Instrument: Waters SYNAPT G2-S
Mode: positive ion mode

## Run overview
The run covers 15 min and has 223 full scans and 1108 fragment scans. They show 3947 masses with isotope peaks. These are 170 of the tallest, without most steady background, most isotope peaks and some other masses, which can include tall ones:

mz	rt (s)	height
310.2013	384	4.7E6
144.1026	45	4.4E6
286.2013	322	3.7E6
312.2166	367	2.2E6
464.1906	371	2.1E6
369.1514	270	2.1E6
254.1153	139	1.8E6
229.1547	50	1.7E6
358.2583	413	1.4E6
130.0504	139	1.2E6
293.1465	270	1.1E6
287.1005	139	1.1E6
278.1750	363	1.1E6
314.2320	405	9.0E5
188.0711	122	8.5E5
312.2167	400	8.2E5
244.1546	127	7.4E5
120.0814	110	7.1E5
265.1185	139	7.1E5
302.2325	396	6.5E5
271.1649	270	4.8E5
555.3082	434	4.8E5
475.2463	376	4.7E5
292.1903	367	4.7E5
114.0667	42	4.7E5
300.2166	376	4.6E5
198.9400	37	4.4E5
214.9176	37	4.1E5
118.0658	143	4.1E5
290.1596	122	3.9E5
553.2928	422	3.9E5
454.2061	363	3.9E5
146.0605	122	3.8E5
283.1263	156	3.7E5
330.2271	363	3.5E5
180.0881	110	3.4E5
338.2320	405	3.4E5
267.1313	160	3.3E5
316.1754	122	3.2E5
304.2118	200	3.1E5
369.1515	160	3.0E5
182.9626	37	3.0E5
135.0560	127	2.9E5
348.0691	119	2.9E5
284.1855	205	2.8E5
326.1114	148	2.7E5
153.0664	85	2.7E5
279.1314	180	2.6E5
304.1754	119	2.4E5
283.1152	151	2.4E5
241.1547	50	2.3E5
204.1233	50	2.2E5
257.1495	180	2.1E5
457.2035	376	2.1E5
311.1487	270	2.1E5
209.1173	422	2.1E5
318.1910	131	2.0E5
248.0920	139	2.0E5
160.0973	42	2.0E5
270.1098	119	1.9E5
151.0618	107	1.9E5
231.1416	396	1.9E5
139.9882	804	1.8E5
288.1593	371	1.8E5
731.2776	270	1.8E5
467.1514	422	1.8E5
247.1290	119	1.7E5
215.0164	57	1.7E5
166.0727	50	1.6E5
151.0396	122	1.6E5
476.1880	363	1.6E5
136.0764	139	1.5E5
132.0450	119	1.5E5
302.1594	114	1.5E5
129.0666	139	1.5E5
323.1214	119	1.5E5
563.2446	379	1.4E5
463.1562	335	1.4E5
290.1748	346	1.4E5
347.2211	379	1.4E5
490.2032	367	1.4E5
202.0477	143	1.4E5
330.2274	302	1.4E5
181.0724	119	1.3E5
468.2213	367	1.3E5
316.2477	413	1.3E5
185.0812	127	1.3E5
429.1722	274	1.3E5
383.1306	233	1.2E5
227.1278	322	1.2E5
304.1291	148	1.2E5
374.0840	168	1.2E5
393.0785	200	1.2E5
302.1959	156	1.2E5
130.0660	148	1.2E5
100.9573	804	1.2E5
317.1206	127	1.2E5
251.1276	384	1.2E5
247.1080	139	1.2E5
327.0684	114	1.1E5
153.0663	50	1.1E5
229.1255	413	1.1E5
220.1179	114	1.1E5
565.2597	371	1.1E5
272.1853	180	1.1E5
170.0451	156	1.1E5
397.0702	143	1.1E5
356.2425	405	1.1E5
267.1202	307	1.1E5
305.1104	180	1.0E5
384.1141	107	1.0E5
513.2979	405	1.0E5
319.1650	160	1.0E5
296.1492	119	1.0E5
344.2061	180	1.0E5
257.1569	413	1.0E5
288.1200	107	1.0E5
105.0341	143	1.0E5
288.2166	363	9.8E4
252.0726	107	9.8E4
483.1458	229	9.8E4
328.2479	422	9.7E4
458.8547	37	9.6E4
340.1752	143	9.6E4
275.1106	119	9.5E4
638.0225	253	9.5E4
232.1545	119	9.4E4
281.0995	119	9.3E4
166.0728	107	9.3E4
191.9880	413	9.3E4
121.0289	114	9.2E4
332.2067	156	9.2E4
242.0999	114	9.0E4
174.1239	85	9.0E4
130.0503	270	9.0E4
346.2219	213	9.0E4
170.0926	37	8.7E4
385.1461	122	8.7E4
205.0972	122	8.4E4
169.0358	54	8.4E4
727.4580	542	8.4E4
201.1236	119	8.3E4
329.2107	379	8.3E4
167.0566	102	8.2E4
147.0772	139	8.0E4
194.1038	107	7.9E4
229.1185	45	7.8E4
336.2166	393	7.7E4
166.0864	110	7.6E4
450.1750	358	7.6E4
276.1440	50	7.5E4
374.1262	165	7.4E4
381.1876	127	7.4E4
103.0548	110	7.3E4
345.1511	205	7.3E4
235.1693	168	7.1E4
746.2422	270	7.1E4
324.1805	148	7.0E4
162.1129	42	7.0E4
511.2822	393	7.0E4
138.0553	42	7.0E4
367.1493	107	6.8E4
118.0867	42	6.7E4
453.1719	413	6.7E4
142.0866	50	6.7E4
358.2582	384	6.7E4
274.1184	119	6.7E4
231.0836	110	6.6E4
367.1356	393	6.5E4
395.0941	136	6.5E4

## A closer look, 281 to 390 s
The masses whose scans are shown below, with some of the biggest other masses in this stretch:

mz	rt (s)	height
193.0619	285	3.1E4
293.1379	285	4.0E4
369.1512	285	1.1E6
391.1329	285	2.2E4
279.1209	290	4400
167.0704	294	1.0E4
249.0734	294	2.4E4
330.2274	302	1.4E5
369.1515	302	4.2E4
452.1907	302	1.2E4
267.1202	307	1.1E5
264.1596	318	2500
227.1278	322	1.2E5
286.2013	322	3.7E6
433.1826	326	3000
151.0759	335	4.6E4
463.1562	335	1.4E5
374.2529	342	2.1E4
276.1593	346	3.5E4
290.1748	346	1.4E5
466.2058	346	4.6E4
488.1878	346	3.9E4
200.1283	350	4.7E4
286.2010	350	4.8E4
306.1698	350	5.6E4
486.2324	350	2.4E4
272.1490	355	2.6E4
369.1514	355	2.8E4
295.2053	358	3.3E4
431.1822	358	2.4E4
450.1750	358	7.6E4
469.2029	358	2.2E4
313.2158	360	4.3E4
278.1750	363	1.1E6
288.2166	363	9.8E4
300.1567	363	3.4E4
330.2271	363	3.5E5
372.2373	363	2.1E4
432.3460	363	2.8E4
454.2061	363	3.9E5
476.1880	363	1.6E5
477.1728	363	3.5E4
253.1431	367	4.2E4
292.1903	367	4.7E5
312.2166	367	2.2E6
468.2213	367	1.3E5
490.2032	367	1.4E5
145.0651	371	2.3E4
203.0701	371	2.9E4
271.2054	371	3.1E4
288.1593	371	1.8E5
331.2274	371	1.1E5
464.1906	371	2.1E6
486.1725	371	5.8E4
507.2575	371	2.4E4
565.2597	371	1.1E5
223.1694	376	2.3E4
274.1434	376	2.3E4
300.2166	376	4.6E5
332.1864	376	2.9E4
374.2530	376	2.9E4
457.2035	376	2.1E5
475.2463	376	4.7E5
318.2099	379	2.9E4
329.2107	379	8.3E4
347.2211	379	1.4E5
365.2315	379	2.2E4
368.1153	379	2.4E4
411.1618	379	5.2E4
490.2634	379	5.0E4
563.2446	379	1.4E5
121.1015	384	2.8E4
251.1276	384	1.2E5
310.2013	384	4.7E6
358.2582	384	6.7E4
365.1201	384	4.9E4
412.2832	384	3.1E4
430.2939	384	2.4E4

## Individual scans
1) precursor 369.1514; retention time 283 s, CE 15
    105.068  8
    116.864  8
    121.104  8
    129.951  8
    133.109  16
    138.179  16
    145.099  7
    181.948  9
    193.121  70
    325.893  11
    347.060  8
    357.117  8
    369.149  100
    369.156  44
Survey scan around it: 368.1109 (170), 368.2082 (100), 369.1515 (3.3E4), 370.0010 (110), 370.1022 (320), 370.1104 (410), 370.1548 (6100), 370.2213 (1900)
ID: Best ion formula, uncertain: C16H26NaO8+. This scan alone may not settle the call.

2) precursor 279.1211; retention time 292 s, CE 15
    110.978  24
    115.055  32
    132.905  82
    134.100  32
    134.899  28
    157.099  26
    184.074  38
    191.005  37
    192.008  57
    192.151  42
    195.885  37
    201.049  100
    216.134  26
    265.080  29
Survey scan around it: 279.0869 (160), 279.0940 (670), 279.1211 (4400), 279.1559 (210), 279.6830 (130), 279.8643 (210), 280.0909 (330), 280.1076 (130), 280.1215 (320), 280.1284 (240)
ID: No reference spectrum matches. No formula scored well. Fragments with one fitting formula: 115.055 C9H7+.

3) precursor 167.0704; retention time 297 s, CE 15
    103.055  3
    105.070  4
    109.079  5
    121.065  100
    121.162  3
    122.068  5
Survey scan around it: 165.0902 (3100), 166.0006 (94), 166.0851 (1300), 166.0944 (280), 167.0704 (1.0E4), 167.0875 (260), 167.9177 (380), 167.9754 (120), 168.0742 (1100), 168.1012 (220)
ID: Ion formula C9H11O3+; adduct and structure open.
Annotated peaks:
- 121.065 C8H9O+ loss of CH2O2
- 105.070 C8H9+ loss of CH2O3

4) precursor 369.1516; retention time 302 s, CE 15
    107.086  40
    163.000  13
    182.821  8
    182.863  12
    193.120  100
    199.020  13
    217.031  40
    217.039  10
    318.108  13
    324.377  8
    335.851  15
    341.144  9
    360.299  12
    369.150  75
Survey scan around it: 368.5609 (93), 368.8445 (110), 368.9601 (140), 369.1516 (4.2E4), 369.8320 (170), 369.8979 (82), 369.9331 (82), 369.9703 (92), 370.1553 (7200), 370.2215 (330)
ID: Best ion formula, uncertain: C16H26NaO8+.
Annotated peaks:
- 369.150 precursor
- 217.031 C6H10NaO7+
- 199.020 C6H8NaO6+
- 193.120 C10H18NaO2+
- 163.000 C6H4NaO4+
- 107.086 C8H11+

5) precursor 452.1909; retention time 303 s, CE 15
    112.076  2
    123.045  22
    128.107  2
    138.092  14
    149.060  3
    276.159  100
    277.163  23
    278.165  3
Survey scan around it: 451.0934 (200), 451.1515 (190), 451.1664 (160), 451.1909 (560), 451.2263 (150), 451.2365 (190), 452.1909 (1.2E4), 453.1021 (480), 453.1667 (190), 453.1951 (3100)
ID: C22H30NO9+; most likely C22H29NO9 as [M+H]+. No structure assigned. Class: Organooxygen compounds.
Ranked candidates for C22H29NO9 [M+H]+:
- O=C(O)C1OC(Oc2cc(CCC=CC(=O)N3CCCCC3)ccc2O)C(O)C(O)C1O (in silico): 0.08
- O=C(O)C1OC(Oc2ccc(CCC=CC(=O)N3CCCCC3)cc2O)C(O)C(O)C1O (in silico): 0.03
- something else: 0.89
Annotated peaks:
- 276.159 C16H22NO3+
- 138.092 C8H12NO+
- 123.045 C7H7O2+

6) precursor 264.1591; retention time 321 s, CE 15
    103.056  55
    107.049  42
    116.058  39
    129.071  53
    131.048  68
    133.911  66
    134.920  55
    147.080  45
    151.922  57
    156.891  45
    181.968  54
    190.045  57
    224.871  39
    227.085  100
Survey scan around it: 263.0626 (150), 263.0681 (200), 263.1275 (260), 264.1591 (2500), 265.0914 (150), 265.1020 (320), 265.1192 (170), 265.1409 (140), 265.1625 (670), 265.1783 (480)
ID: Best ion formula, uncertain: C15H22NO3+. Some main peaks are unassigned, so the spectrum may be mixed.

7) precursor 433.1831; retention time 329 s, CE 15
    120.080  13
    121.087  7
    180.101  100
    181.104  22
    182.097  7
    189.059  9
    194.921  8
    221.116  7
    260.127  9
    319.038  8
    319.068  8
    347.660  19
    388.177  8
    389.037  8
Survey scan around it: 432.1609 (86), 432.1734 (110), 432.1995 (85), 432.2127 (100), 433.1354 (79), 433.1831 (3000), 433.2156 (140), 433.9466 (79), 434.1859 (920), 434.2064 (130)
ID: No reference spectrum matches. No formula scored well.

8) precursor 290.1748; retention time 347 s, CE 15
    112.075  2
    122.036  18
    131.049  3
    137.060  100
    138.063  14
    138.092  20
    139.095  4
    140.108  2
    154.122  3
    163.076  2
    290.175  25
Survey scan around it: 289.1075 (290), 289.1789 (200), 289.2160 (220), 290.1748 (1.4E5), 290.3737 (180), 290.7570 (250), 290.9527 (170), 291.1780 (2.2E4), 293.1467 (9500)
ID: Ion formula C17H24NO3+; adduct and structure open. Class: Phenols.
Annotated peaks:
- 290.175 precursor
- 138.092 C8H12NO+
- 137.060 C8H9O2+

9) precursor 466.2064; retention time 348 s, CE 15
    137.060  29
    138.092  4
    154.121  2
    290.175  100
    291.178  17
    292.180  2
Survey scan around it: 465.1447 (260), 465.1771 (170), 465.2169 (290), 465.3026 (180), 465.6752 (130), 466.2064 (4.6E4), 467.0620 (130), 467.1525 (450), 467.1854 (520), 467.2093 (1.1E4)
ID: C23H32NO9+; most likely C23H31NO9 as [M+H]+. No structure assigned. Class: Organooxygen compounds.
Ranked candidates for C23H31NO9 [M+H]+:
- COc1cc(CCC=CC(=O)N2CCCCC2)ccc1OC1OC(C(=O)O)C(O)C(O)C1O (in silico): 0.19
- something else: 0.81
Annotated peaks:
- 290.175 C17H24NO3+
- 138.092 C8H12NO+
- 137.060 C8H9O2+

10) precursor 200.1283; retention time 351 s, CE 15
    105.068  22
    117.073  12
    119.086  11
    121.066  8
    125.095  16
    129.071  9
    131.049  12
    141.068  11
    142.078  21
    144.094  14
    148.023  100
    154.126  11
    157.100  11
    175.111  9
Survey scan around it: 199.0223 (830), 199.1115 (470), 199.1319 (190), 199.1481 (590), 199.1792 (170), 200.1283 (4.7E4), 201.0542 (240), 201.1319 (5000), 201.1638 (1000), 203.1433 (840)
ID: Best ion formula, uncertain: C10H18NO3+. Some main peaks are unassigned, so the spectrum may be mixed.

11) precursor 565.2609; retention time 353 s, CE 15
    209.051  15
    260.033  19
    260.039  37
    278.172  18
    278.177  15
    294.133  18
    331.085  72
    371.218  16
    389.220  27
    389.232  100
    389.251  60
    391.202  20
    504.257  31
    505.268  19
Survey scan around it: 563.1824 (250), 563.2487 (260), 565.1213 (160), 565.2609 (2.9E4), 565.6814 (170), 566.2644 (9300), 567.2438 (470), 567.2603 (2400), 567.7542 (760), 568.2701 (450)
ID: C27H42NaO11+; most likely C27H42O11 as [M+Na]+. No structure assigned. Class: Steroids and steroid derivatives. This scan alone may not settle the call.
Ranked candidates for C27H42O11 [M+Na]+:
- Cortolone-3-glucuronide, CC12CC(OC3OC(C(=O)O)C(O)C(O)C3O)CCC1CCC1C2C(=O)CC2(C)C1CCC2(O)C(O)CO: 0.19
- CC12CCC(O)CC1CCC1C2C(O)CC2(C)C1CCC2(O)C(=O)COC1OC(C(=O)O)C(O)C(O)C1O: 0.10
- CC12CCC(OC3OC(C(=O)O)C(O)C(O)C3O)CC1CCC1C2C(O)CC2(C)C1CCC2(O)C(=O)CO: 0.07
- CC12CC(=O)C(OC3OC(C(=O)O)C(O)C(O)C3O)CC1CCC1C2C(O)CC2(C)C1CCC2(O)CCO: 0.05
- something else: 0.59
Annotated peaks:
- 505.268 C24H41O11+ loss of C3HNa
- 389.220 C19H33O8+
- 371.218 C21H32NaO4+

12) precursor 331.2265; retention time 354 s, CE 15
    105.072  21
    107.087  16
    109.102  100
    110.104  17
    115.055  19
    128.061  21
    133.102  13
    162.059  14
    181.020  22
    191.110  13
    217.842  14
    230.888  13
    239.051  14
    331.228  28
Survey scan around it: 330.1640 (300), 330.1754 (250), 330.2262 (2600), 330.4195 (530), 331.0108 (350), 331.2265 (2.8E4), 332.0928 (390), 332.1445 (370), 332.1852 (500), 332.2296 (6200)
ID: Best ion formula, uncertain: C21H31O3+.
Ranked candidates for C21H30O3 [M+H]+:
- Furospongin 1, CC(=CCCc1ccoc1)CC(O)CC(C)CCCc1ccoc1: 0.17
- O=C(OCCCC1(O)CCCC1)C1CC2CC1C1C3C=CC(C3)C21: 0.04
- something else: 0.79
Annotated peaks:
- 331.228 precursor
- 133.102 C10H13+
- 115.055 C9H7+
- 109.102 C8H13+
- 107.087 C8H11+

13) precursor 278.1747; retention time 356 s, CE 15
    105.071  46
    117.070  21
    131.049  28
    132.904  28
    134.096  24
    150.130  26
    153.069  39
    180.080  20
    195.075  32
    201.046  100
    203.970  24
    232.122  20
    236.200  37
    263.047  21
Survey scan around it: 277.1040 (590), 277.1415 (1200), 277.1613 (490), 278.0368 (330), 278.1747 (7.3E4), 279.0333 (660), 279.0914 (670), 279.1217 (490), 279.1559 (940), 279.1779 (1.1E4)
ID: Best ion formula, uncertain: C16H24NO3+. Some main peaks are unassigned, so the spectrum may be mixed.

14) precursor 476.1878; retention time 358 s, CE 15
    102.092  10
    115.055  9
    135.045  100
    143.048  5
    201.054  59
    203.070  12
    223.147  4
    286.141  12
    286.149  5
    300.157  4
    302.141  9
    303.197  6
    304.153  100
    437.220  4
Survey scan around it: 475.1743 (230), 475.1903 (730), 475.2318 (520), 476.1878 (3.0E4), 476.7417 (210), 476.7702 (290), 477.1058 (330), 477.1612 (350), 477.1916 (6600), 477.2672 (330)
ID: C22H31NNaO9+; most likely C22H31NO9 as [M+Na]+. No structure assigned. Another ion of the same compound would help confirm this.
Annotated peaks:
- 303.197 C19H27O3+
- 302.141 C17H20NO4+
- 286.149 C10H24NO8+
- 286.141 C15H21NNaO3+
- 203.070 C12H11O3+
- 201.054 C12H9O3+
- 143.048 C10H7O+
- 135.045 C8H7O2+
- 115.055 C9H7+
- 102.092 C5H12NO+

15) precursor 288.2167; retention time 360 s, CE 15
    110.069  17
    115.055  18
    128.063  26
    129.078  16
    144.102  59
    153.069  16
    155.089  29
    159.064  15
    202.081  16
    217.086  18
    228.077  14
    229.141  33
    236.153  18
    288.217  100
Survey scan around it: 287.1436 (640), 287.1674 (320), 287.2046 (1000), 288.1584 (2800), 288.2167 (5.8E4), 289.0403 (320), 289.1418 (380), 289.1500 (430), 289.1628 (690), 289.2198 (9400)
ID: Best ion formula, uncertain: C15H30NO4+.

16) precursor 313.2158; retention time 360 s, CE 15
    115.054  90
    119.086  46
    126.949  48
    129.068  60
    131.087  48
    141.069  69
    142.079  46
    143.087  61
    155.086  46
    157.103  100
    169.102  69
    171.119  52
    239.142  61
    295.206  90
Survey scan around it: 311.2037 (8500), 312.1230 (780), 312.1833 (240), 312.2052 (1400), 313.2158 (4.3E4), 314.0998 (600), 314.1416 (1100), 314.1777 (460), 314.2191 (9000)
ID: Best ion formula, uncertain: C21H29O2+.
Annotated peaks:
- 295.206 C21H27O+ loss of H2O
- 239.142 C17H19O+ loss of C4H10O
- 169.102 C13H13+
- 155.086 C12H11+
- 143.087 C11H11+
- 131.087 C10H11+
- 119.086 C9H11+
- 115.054 C9H7+

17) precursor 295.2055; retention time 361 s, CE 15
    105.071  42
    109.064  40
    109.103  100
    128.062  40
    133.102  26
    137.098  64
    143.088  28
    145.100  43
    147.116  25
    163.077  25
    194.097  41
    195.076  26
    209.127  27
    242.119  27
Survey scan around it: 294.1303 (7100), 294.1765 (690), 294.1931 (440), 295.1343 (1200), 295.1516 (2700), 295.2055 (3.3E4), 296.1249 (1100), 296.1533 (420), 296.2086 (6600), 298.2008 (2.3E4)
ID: Best ion formula, uncertain: C21H27O+. Some main peaks are unassigned, so the spectrum may be mixed.

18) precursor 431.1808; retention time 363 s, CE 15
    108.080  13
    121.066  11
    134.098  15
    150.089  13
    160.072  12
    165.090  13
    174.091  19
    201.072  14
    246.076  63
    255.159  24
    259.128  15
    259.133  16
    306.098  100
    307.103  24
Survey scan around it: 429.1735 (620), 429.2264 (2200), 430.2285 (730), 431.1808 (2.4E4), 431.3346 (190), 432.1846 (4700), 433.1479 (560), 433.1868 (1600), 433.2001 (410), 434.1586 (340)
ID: Best ion formula, uncertain: C22H27N2O7+. This scan alone may not settle the call.
Annotated peaks:
- 306.098 C15H16NO6+
- 259.133 C16H19O3+
- 259.128 C11H19N2O5+
- 255.159 C14H23O4+
- 246.076 C13H12NO4+
- 201.072 C4H13N2O7+
- 174.091 C11H12NO+
- 165.090 C10H13O2+
- 134.098 C9H12N+
- 121.066 C8H9O+
- 108.080 C7H10N+

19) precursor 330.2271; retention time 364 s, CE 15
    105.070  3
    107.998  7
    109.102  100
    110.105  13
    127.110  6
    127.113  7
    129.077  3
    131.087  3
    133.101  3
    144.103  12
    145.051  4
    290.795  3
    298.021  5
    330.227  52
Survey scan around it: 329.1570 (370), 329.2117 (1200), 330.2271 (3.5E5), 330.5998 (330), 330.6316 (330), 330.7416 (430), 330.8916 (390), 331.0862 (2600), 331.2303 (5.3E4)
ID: C17H32NO5+; most likely C17H31NO5 as [M+H]+. No structure assigned. This scan alone may not settle the call.
Annotated peaks:
- 330.227 precursor
- 144.103 C7H14NO2+
- 109.102 C8H13+

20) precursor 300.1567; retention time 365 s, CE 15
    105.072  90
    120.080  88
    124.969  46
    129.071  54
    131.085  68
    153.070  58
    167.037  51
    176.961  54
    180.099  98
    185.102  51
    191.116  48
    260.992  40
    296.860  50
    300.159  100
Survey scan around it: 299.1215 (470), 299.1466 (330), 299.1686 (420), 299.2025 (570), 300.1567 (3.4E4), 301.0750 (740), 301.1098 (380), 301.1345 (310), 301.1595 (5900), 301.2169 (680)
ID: Best ion formula, uncertain: C16H23NNaO3+. Another ion of the same compound would help confirm this. Some main peaks are unassigned, so the spectrum may be mixed.

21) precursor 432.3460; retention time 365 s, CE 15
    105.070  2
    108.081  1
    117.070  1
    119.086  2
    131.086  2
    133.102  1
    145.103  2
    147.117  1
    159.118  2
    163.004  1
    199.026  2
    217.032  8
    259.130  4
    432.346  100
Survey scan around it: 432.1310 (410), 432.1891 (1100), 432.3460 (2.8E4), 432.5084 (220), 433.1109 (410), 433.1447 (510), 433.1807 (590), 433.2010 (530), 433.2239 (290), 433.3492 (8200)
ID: Best ion formula, uncertain: C27H46NO3+.

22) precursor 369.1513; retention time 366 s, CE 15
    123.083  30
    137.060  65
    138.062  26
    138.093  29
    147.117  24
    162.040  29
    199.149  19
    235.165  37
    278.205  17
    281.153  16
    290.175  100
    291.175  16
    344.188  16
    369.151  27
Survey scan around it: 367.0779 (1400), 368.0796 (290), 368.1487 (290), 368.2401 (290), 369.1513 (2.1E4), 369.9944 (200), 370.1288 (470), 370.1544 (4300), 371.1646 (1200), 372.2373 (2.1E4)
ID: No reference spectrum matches. No formula scored well. Fragments with one fitting formula: 147.117 C11H15+, 138.093 C8H12NO+.

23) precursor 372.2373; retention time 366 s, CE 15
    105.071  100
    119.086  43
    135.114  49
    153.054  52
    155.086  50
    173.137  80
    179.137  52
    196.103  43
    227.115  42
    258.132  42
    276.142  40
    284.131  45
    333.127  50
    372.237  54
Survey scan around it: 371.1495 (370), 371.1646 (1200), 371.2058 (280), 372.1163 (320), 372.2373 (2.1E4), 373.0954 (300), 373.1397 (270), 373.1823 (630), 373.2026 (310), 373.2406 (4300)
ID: Ion formula C19H34NO6+; adduct and structure open. This scan alone may not settle the call. Some main peaks are unassigned, so the spectrum may be mixed.

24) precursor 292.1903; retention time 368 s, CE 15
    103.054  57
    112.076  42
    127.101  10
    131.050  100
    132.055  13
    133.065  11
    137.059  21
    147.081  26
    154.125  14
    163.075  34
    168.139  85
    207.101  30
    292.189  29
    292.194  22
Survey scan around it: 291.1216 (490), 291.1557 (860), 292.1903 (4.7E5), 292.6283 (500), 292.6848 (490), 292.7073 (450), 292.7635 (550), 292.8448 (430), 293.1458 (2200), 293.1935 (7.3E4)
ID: Ion formula C17H26NO3+; adduct and structure open.
Annotated peaks:
- 292.194 precursor
- 292.189 precursor
- 207.101 C12H15O3+ loss of C5H11N
- 168.139 C10H18NO+
- 163.075 C10H11O2+
- 147.081 C10H11O+
- 137.059 C8H9O2+
- 133.065 C9H9O+
- 131.050 C9H7O+
- 112.076 C6H10NO+
- 103.054 C8H7+

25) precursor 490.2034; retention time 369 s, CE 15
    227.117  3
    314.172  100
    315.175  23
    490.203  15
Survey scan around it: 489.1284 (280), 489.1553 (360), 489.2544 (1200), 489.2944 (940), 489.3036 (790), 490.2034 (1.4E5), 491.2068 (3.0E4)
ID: C23H33NNaO9+; most likely C23H33NO9 as [M+Na]+. No structure assigned. Another ion of the same compound would help confirm this.
Annotated peaks:
- 490.203 precursor
- 314.172 C17H25NNaO3+

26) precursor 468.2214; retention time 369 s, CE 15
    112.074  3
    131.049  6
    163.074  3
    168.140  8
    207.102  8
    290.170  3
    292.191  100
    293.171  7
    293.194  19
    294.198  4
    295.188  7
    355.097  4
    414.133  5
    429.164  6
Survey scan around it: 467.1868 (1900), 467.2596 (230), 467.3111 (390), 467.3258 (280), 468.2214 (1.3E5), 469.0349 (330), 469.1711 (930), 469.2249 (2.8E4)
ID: Appears at about the same time as scan 25, and the two masses fit one molecule, C23H33NO9, as [M+Na]+ there and [M+H]+ here. So this ion is probably C23H34NO9+.
Ranked candidates for C23H33NO9 [M+H]+:
- COc1cc(CCCCC(=O)N2CCCCC2)ccc1OC1OC(C(=O)O)C(O)C(O)C1O (in silico): 0.20
- something else: 0.80
Annotated peaks:
- 292.191 C17H26NO3+
- 207.102 C12H15O3+
- 131.049 C9H7O+

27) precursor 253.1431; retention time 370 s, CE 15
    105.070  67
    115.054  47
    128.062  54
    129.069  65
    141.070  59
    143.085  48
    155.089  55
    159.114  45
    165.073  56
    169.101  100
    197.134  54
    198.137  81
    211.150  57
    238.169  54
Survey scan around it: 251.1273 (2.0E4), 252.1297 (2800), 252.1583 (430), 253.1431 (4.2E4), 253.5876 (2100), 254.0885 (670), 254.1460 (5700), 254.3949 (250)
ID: Best ion formula, uncertain: C14H21O4+. Some main peaks are unassigned, so the spectrum may be mixed.

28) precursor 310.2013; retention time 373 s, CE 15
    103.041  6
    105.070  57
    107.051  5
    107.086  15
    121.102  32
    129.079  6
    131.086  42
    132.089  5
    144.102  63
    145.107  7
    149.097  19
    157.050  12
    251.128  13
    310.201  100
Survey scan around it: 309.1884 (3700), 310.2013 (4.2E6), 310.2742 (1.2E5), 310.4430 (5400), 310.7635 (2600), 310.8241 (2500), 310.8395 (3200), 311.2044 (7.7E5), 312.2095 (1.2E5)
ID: A weak lead: CAR 10:3, C17H27NO4, [M+H]+.
Annotated peaks:
- 310.201 precursor
- 251.128 C14H19O4+ loss of C3H9N
- 157.050 C7H9O4+
- 149.097 C10H13O+
- 144.102 C7H14NO2+
- 131.086 C10H11+
- 121.102 C9H13+
- 107.086 C8H11+
- 107.051 C7H7O+
- 105.070 C8H9+

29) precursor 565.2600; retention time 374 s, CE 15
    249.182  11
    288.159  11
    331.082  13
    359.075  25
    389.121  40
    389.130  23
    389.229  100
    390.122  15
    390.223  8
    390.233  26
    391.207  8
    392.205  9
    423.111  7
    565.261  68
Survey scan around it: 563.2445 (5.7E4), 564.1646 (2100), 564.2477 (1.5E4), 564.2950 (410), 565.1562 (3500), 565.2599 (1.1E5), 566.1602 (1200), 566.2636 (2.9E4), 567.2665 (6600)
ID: Best ion formula, uncertain: C27H42NaO11+. This scan alone may not settle the call.
Annotated peaks:
- 565.261 precursor
- 391.207 C20H32NaO6+
- 389.229 C21H34NaO5+
- 389.121 C18H22NaO8+
- 249.182 C14H26NaO2+

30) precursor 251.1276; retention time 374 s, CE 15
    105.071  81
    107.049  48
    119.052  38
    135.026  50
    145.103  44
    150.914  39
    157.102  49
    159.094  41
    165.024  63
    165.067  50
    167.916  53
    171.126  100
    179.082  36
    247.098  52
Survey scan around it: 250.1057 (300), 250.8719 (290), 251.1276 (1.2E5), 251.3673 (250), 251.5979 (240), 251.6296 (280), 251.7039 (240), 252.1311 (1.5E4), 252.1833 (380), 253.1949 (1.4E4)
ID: Comes out with scan 28, whose fragments include this mass, so it may be a piece broken off in the ion source. Without that clue: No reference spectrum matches. No formula scored well. Losses from the precursor: C6H10O4 to 105.071. Fragments with one fitting formula: 157.102 C12H13+.

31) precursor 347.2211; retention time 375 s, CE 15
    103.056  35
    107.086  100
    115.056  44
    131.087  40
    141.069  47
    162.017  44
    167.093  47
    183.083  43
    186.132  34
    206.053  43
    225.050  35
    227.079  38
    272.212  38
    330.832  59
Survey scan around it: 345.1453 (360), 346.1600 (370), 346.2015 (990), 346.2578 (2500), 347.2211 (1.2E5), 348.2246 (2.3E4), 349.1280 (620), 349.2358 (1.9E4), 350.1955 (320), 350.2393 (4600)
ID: Best ion formula, uncertain: C21H31O4+. Some main peaks are unassigned, so the spectrum may be mixed.

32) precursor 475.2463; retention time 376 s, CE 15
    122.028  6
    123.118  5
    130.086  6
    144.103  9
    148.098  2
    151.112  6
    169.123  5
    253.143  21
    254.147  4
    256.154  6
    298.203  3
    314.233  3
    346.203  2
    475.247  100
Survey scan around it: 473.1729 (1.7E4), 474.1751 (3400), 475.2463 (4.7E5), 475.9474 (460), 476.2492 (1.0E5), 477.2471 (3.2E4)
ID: C22H39N2O7S+; most likely C22H38N2O7S as [M+H]+. No structure assigned. This scan alone may not settle the call.
Ranked candidates for C22H38N2O7S [M+H]+:
- CCCCCC=CC(CC(=O)OC(CC(=O)[O-])C[N+](C)(C)C)SCC(NC(C)=O)C(=O)O (in silico): 0.12
- something else: 0.88
Annotated peaks:
- 475.247 precursor
- 314.233 C17H32NO4+
- 298.203 C16H28NO4+
- 256.154 C13H22NO4+
- 253.143 C14H21O4+
- 169.123 C10H17O2+
- 151.112 C10H15O+
- 148.098 C6H14NO3+
- 144.103 C7H14NO2+
- 130.086 C6H12NO2+
- 123.118 C9H15+
- 122.028 C3H8NO2S+

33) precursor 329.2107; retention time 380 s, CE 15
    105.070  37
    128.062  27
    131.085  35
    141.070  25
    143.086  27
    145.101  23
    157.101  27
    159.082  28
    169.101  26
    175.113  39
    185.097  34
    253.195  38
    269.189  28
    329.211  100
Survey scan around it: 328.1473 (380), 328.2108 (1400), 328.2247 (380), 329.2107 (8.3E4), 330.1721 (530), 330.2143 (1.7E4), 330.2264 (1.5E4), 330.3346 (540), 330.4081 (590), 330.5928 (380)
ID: Ion formula C21H29O3+; adduct and structure open.
Annotated peaks:
- 329.211 precursor
- 269.189 C19H25O+ loss of C2H4O2
- 253.195 C19H25+ loss of C2H4O3
- 185.097 C13H13O+
- 175.113 C12H15O+
- 169.101 C13H13+
- 157.101 C12H13+
- 145.101 C11H13+
- 143.086 C11H11+
- 141.070 C11H9+
- 131.085 C10H11+
- 105.070 C8H9+

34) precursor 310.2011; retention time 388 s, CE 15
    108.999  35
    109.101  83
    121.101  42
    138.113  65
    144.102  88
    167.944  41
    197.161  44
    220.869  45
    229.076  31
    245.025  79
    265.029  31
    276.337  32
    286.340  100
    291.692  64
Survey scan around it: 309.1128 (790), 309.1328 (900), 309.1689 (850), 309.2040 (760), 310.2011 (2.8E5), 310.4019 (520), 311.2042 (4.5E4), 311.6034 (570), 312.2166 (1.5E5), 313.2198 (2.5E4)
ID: Best ion formula, uncertain: C17H28NO4+. Some main peaks are unassigned, so the spectrum may be mixed.

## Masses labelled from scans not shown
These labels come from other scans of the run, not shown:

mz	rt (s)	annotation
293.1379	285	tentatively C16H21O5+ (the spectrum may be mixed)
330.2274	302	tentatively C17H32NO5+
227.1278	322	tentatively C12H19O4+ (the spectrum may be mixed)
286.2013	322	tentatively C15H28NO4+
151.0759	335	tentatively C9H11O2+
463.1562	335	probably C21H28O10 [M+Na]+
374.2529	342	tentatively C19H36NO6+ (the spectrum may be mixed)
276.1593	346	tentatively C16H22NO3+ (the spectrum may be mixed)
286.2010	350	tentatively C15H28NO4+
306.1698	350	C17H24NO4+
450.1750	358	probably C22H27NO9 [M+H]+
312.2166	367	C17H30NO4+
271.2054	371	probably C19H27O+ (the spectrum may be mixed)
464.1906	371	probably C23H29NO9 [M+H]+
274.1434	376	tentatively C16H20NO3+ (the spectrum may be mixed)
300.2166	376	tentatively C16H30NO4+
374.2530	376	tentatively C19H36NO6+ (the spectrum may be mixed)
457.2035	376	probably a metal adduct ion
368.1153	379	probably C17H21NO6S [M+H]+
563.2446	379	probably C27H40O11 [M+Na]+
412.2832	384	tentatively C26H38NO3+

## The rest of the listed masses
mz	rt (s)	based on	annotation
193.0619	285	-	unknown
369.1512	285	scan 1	tentatively C16H26NaO8+
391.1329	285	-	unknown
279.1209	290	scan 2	unknown
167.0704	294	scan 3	C9H11O3+
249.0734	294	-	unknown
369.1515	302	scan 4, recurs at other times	tentatively C16H26NaO8+ (perhaps background, or a peak's tail)
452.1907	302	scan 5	probably C22H29NO9 [M+H]+
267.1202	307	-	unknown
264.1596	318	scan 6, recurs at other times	tentatively C15H22NO3+ (the spectrum may be mixed) (perhaps background, or a peak's tail)
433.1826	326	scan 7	unknown
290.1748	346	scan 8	C17H24NO3+
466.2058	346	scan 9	probably C23H31NO9 [M+H]+
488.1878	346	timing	probably [M+Na]+ of the molecule that gives 466.2058 (C23H31NO9)
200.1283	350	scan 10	tentatively C10H18NO3+ (the spectrum may be mixed)
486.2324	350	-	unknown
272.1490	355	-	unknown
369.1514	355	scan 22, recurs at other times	unknown (perhaps background, or a peak's tail)
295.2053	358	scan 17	tentatively C21H27O+ (the spectrum may be mixed)
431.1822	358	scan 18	tentatively C22H27N2O7+
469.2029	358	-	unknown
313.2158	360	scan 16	tentatively C21H29O2+
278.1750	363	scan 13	tentatively C16H24NO3+ (the spectrum may be mixed)
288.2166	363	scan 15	tentatively C15H30NO4+
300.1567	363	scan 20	tentatively C16H23NNaO3+ (the spectrum may be mixed)
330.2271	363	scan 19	probably C17H31NO5 [M+H]+
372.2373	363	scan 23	probably C19H34NO6+ (the spectrum may be mixed)
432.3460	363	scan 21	tentatively C27H46NO3+
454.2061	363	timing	probably [M+H]+ of the molecule that gives 476.1880 (C22H31NO9)
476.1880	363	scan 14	probably C22H31NO9 [M+Na]+
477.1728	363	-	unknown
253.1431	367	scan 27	tentatively C14H21O4+ (the spectrum may be mixed)
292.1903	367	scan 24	C17H26NO3+
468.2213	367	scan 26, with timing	probably [M+H]+ of the molecule that gives 490.2032 (C23H33NO9)
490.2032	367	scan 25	probably C23H33NO9 [M+Na]+
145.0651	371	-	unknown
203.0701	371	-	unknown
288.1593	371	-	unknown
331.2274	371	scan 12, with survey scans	probably an isotope peak of 330.2271, and not the ion that its scan alone suggests
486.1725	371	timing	probably [M+Na]+ of the molecule that gives 464.1906 (C23H29NO9)
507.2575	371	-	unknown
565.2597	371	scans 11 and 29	probably C27H42O11 [M+Na]+
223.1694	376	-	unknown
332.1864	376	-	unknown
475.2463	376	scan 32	probably C22H38N2O7S [M+H]+
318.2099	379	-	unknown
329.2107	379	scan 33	C21H29O3+
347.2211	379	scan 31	tentatively C21H31O4+ (the spectrum may be mixed)
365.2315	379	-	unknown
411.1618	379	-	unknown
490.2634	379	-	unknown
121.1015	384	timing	probably an in-source fragment of the molecule that gives 310.2013 (tentatively CAR 10:3)
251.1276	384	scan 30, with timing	probably an in-source fragment of the molecule that gives 310.2013 (tentatively CAR 10:3)
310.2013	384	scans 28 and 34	tentatively CAR 10:3, C17H27NO4 [M+H]+
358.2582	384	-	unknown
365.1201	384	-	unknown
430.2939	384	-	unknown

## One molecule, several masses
- At 346 s, 2 masses probably come from one molecule, C23H31NO9: 466.2058 [M+H]+ and 488.1878 [M+Na]+.
- At 363 s, 2 masses probably come from one molecule, C22H31NO9: 476.1880 [M+Na]+ and 454.2061 [M+H]+.
- At 367 s, 2 masses probably come from one molecule, C23H33NO9: 490.2032 [M+Na]+ and 468.2213 [M+H]+.
- At 371 s, 2 masses probably come from one molecule, C23H29NO9: 464.1906 [M+H]+ and 486.1725 [M+Na]+.
- At 384 s, 3 masses probably come from one molecule, tentatively CAR 10:3 (C17H27NO4): 310.2013 [M+H]+, 121.1015 fragment and 251.1276 fragment.